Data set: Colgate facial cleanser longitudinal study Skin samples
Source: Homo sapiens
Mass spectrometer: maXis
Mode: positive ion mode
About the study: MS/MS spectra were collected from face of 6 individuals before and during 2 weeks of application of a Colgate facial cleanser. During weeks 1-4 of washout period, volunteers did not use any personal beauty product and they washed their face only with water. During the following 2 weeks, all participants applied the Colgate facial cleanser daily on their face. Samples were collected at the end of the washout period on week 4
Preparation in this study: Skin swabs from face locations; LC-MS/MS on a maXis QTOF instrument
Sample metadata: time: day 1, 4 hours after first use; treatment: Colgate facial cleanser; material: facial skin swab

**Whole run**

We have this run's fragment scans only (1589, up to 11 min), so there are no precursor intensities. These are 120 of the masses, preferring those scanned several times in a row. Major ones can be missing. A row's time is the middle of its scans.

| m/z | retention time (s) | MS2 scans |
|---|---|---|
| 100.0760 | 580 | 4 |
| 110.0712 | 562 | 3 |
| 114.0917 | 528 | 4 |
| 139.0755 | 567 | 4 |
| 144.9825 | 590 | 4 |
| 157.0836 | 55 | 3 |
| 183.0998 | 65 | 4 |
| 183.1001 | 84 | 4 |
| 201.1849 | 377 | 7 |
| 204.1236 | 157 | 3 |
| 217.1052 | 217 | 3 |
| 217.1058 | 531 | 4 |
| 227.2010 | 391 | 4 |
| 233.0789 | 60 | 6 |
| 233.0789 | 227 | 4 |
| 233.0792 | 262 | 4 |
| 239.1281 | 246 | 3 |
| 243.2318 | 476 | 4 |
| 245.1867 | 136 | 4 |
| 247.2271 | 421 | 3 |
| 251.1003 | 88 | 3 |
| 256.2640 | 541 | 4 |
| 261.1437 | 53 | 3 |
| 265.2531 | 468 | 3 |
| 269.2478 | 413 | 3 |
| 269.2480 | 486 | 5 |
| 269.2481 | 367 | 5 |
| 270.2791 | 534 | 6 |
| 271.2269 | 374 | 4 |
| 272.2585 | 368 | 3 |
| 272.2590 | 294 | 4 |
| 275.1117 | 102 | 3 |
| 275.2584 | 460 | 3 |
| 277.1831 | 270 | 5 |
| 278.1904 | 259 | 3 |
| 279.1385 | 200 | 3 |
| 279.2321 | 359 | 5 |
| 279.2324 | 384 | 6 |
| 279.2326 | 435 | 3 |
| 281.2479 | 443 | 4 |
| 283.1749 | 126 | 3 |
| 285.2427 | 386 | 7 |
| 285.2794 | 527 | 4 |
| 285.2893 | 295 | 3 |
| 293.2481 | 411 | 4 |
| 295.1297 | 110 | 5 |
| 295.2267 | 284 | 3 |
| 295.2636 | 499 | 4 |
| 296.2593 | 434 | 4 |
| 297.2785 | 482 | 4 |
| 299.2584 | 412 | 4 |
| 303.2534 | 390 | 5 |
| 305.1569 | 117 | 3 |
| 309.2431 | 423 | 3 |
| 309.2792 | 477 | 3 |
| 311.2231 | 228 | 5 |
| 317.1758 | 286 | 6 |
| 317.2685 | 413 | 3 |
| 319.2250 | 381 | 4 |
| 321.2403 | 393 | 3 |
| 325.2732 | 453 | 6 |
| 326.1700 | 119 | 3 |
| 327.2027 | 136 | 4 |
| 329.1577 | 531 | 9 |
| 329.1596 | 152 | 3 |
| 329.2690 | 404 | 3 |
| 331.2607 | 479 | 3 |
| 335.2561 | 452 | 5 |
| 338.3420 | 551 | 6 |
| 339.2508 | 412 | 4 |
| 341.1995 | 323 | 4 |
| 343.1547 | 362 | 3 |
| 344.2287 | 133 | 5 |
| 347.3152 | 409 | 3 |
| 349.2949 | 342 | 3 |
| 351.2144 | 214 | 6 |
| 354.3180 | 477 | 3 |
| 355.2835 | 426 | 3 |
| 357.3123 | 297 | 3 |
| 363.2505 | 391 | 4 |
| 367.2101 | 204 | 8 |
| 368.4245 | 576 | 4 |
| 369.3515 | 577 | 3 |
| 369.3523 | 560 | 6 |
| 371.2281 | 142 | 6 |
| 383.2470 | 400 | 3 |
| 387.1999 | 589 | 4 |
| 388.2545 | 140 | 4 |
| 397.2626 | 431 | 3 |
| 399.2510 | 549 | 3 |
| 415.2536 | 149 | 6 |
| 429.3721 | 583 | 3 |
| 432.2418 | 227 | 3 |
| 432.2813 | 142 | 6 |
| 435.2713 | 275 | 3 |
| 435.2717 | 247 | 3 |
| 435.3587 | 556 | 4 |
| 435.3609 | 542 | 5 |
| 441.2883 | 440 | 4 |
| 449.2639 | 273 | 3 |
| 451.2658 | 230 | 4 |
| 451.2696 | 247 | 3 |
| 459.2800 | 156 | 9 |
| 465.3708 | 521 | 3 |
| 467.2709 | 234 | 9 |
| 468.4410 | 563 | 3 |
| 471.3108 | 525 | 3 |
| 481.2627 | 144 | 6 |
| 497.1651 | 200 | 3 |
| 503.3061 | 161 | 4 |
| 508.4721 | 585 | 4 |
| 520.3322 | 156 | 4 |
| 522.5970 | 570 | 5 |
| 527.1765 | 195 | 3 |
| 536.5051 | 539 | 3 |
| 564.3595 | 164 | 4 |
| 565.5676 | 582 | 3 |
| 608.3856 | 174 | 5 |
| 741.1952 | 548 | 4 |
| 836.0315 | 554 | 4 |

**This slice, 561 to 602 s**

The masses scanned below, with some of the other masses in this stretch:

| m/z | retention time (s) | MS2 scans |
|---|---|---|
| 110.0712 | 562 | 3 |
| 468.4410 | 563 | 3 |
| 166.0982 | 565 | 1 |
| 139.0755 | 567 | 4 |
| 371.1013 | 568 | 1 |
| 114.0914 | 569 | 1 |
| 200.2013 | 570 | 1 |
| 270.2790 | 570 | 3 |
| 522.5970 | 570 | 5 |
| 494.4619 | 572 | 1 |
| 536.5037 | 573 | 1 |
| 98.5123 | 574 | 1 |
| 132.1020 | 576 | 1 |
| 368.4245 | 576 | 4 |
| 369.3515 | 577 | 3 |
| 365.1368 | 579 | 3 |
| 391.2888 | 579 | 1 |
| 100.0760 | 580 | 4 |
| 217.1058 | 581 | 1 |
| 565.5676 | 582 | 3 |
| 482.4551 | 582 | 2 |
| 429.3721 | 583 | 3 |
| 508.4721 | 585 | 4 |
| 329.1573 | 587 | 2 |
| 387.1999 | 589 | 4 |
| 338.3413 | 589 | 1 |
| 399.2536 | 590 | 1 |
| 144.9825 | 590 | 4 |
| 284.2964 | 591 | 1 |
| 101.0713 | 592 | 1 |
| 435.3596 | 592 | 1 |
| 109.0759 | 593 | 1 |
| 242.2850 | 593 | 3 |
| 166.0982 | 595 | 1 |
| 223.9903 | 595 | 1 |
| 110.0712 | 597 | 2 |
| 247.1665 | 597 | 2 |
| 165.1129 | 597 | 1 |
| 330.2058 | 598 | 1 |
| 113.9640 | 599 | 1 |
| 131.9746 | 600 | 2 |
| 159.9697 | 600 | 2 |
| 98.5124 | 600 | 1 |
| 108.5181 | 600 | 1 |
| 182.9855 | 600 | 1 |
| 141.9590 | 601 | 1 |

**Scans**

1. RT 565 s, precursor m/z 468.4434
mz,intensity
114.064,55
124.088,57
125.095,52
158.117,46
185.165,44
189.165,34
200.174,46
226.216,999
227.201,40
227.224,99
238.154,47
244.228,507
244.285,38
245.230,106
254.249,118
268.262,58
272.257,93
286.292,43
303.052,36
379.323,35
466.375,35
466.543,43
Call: Tentative composition C29H58NO3+. This scan alone may not settle the call. Estimated probability 0.85.
Peak assignments:
125.095: C8H13O+
158.117: C8H16NO2+
226.216: C14H28NO+
227.201: C14H27O2+
244.228: C14H30NO2+
254.249: C16H32NO+
268.262: C17H34NO+
272.257: C16H34NO2+

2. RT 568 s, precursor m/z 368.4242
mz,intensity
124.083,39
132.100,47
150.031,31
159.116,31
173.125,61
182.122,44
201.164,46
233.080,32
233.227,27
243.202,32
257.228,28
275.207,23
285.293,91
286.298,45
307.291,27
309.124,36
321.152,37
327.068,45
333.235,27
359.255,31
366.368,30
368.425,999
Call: Tentative composition C25H54N+.

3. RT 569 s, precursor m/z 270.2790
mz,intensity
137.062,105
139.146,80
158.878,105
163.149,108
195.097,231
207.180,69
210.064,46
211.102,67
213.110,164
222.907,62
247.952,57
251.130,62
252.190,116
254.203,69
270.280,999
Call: Tentative composition C17H36NO+. This scan alone may not settle the call.

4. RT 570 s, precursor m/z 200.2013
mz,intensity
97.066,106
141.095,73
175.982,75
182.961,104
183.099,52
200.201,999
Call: Tentative composition C12H26NO+.

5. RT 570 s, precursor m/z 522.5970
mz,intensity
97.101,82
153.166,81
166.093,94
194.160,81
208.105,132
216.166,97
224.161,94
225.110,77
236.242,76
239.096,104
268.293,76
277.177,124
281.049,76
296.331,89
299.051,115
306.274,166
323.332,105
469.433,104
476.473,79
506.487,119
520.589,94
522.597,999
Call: Tentative composition C36H76N+.

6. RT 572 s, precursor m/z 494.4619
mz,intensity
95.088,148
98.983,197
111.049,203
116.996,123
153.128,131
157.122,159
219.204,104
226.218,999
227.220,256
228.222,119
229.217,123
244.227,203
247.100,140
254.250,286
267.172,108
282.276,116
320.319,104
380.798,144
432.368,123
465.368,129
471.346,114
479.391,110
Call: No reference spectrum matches. No confident formula. Small ions: 153.128 C10H17O+.

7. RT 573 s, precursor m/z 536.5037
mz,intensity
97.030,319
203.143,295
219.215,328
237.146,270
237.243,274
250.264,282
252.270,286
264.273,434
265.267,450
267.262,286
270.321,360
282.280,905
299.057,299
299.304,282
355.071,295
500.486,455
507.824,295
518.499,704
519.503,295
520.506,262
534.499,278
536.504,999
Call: Likely formula C34H65NO3 ([M+H]+, ion C34H66NO3+). Some main peaks are unassigned, so the spectrum may be mixed.

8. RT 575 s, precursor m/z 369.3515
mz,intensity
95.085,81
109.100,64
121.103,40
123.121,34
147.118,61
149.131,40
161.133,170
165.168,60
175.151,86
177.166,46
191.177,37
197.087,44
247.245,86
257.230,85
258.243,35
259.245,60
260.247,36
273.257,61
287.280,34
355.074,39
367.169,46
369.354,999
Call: Tentatively Cholesterol, CC(C)CCCC(C)C1CCC2C3CC=C4CC(O)CCC4(C)C3CCC12C or a related isomer (C27H46O, [M+H-H2O]+).

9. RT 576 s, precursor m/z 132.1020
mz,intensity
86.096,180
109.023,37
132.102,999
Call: Likely formula C6H13NO2 ([M+H]+, ion C6H14NO2+). Estimated probability 0.89.
Peak assignments:
86.096: C5H12N+ (CH2O2 lost)
132.102: C6H14NO2+ precursor

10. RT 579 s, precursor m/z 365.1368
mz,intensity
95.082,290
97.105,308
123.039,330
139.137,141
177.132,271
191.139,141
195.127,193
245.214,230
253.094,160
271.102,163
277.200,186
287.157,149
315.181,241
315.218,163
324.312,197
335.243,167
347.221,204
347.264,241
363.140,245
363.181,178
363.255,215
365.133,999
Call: Tentative composition C20H22NaO5+. This ion alone may not settle the call. Some main peaks are unassigned, so the spectrum may be mixed.

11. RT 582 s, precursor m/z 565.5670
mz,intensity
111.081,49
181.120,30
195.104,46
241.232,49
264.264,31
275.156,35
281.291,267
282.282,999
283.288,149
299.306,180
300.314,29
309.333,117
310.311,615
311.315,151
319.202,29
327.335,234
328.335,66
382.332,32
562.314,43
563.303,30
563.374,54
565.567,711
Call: The ion is C36H73N2O2+.

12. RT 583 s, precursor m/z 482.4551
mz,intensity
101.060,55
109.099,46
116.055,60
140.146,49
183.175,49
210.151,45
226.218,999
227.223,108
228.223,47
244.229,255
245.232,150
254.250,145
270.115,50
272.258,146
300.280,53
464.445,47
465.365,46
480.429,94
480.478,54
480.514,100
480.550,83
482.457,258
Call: Likely formula C30H59NO3 ([M+H]+, ion C30H60NO3+). Estimated probability 0.89. Class: Fatty Acyls. This scan alone may not settle the call.
Peak assignments:
101.060: C5H9O2+
183.175: C12H23O+
226.218: C14H28NO+
244.229: C14H30NO2+
272.258: C16H34NO2+
464.445: C30H58NO2+ (H2O lost)
482.457: C30H60NO3+ precursor

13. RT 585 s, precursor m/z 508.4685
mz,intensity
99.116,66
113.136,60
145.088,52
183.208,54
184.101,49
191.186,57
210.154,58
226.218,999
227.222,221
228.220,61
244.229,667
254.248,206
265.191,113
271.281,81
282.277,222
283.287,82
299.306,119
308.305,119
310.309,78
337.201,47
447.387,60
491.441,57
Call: Tentative composition C32H62NO3+. This scan alone may not settle the call.

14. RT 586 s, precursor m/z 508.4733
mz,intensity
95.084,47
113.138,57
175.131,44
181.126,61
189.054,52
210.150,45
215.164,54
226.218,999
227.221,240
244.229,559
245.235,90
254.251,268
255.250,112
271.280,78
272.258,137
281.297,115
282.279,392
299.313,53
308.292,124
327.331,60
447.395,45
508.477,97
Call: Probably Cer 32:2;O2, C32H61NO3, as [M+H]+. Estimated probability 0.88.
Peak assignments:
95.084: C7H11+
175.131: C9H19O3+
215.164: C12H23O3+
226.218: C14H28NO+
272.258: C16H34NO2+
282.279: C18H36NO+
308.292: C20H38NO+
508.477: C32H62NO3+ precursor

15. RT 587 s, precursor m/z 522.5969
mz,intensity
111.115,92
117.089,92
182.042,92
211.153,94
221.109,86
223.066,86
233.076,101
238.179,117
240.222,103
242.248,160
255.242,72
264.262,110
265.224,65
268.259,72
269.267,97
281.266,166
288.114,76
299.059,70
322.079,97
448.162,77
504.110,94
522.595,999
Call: Tentative composition C36H76N+.

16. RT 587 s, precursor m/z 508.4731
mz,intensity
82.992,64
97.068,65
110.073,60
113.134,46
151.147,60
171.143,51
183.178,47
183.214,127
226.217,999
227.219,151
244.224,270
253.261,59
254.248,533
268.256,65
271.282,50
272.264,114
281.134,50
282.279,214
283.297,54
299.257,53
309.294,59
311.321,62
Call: Probably Cer 32:2;O2, C32H61NO3, as [M+H]+. Estimated probability 0.86.
Peak assignments:
151.147: C11H19+
226.217: C14H28NO+
254.248: C16H32NO+
282.279: C18H36NO+
299.257: C18H35O3+

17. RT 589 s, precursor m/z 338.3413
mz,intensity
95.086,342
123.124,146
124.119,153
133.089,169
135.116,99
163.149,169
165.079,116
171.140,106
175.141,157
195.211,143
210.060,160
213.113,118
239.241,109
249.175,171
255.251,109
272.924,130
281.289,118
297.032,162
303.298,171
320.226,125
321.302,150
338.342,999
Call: Tentative composition C22H44NO+.

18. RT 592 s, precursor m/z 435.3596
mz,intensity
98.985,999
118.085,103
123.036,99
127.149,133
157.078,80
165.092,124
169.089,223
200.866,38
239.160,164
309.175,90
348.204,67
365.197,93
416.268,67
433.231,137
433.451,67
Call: Likely formula C24H51O4P ([M+H]+, ion C24H52O4P+). Estimated probability 0.81. Class: Organic phosphoric acids and derivatives.
Peak assignments:
98.985: H4O4P+
Structure candidates for C24H51O4P [M+H]+, most likely first:
Tris(2-ethylhexyl)phosphate, CCCCC(CC)COP(=O)(OCC(CC)CCCC)OCC(CC)CCCC (0.43)
none of these (0.57)

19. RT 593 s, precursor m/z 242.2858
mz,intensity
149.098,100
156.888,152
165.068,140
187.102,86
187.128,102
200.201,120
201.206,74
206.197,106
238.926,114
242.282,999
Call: Tentative composition C16H36N+. This scan alone may not settle the call.

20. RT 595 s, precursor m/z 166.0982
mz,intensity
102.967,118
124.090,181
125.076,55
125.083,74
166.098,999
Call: Tentative composition C8H12N3O+. This scan alone may not settle the call.

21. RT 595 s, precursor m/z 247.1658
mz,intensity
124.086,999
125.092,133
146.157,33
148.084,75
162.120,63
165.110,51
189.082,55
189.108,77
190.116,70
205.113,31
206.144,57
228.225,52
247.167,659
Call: The ion is C12H19N6+. This scan alone may not settle the call. Estimated probability 0.96.
Peak assignments:
124.086: C6H10N3+
247.167: C12H19N6+ precursor

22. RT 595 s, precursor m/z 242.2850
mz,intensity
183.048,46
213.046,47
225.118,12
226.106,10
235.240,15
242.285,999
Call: Tentative composition C16H36N+.

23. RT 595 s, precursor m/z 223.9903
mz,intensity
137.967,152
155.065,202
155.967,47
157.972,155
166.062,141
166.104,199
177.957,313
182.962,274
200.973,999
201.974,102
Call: Likely inorganic or metal-containing ion. This scan alone may not settle the call. Estimated probability 0.67.

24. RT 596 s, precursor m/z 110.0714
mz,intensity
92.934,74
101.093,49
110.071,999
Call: The ion is C5H8N3+. This scan alone may not settle the call.

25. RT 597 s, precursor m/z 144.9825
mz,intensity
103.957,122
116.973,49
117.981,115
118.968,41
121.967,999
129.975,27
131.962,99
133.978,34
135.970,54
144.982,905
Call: Likely inorganic or metal-containing ion. Estimated probability 0.80.

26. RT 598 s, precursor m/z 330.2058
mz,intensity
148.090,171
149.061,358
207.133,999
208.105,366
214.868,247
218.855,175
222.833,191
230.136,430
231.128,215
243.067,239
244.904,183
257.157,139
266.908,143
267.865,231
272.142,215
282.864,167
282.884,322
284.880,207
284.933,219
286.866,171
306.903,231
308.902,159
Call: Tentative composition C20H28NO3+. Some main peaks are unassigned, so the spectrum may be mixed.

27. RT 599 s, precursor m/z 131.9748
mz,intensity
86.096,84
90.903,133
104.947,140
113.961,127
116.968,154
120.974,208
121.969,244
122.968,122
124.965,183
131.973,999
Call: Likely inorganic or metal-containing ion. This scan alone may not settle the call. Estimated probability 0.71.

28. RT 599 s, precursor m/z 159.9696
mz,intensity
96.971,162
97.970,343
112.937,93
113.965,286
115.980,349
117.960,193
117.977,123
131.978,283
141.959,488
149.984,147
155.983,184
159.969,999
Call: Tentative composition C4H2NO4S+. Estimated probability 0.80.
Peak assignments:
97.970: C3NOS+ (CH2O3 lost)
113.965: C3NO2S+ (CH2O2 lost)
115.980: C3H2NO2S+ (CO2 lost)
117.960: C2NO3S+ (C2H2O lost)
141.959: C4NO3S+ (H2O lost)
159.969: C4H2NO4S+ precursor

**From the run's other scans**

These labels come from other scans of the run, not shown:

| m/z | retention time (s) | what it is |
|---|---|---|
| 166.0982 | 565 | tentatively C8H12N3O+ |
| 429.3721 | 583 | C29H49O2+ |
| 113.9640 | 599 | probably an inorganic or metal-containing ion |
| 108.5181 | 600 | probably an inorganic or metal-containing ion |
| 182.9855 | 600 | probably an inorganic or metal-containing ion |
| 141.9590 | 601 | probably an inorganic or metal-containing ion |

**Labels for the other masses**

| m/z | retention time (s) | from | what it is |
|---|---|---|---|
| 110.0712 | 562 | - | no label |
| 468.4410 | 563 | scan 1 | tentatively C29H58NO3+ |
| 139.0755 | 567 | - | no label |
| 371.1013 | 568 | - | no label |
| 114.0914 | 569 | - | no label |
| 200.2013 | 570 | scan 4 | tentatively C12H26NO+ |
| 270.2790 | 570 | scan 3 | tentatively C17H36NO+ |
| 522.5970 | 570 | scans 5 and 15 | tentatively C36H76N+ |
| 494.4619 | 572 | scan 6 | no label |
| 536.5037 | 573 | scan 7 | probably C34H65NO3 [M+H]+ (the spectrum may be mixed) |
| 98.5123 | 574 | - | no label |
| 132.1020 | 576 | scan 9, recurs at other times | probably C6H13NO2 [M+H]+ (perhaps background, or a peak's tail) |
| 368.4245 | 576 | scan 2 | tentatively C25H54N+ |
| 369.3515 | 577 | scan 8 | tentatively Cholesterol or an isomer, C27H46O [M+H-H2O]+ |
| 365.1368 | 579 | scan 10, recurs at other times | tentatively C20H22NaO5+ (the spectrum may be mixed) (perhaps background, or a peak's tail) |
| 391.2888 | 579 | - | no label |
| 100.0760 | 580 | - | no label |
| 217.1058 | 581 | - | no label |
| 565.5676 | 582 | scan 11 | probably C36H73N2O2+ |
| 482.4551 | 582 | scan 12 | probably C30H59NO3 [M+H]+ |
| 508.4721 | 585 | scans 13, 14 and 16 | likely Cer 32:2;O2, C32H61NO3 [M+H]+ |
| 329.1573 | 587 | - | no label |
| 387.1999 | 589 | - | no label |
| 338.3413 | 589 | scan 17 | tentatively C22H44NO+ |
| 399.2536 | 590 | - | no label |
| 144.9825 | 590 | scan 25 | probably an inorganic or metal-containing ion |
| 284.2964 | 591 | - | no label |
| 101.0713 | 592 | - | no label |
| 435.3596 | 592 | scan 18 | probably C24H51O4P [M+H]+ |
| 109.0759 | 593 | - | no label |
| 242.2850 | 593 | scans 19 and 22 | tentatively C16H36N+ |
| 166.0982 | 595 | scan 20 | tentatively C8H12N3O+ |
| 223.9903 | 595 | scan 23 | probably an inorganic or metal-containing ion |
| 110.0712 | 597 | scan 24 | probably C5H8N3+ |
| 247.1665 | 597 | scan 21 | probably C12H19N6+ |
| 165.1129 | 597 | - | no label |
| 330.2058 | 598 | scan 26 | tentatively C20H28NO3+ (the spectrum may be mixed) |
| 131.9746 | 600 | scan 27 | probably an inorganic or metal-containing ion |
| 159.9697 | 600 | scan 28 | tentatively C4H2NO4S+ |
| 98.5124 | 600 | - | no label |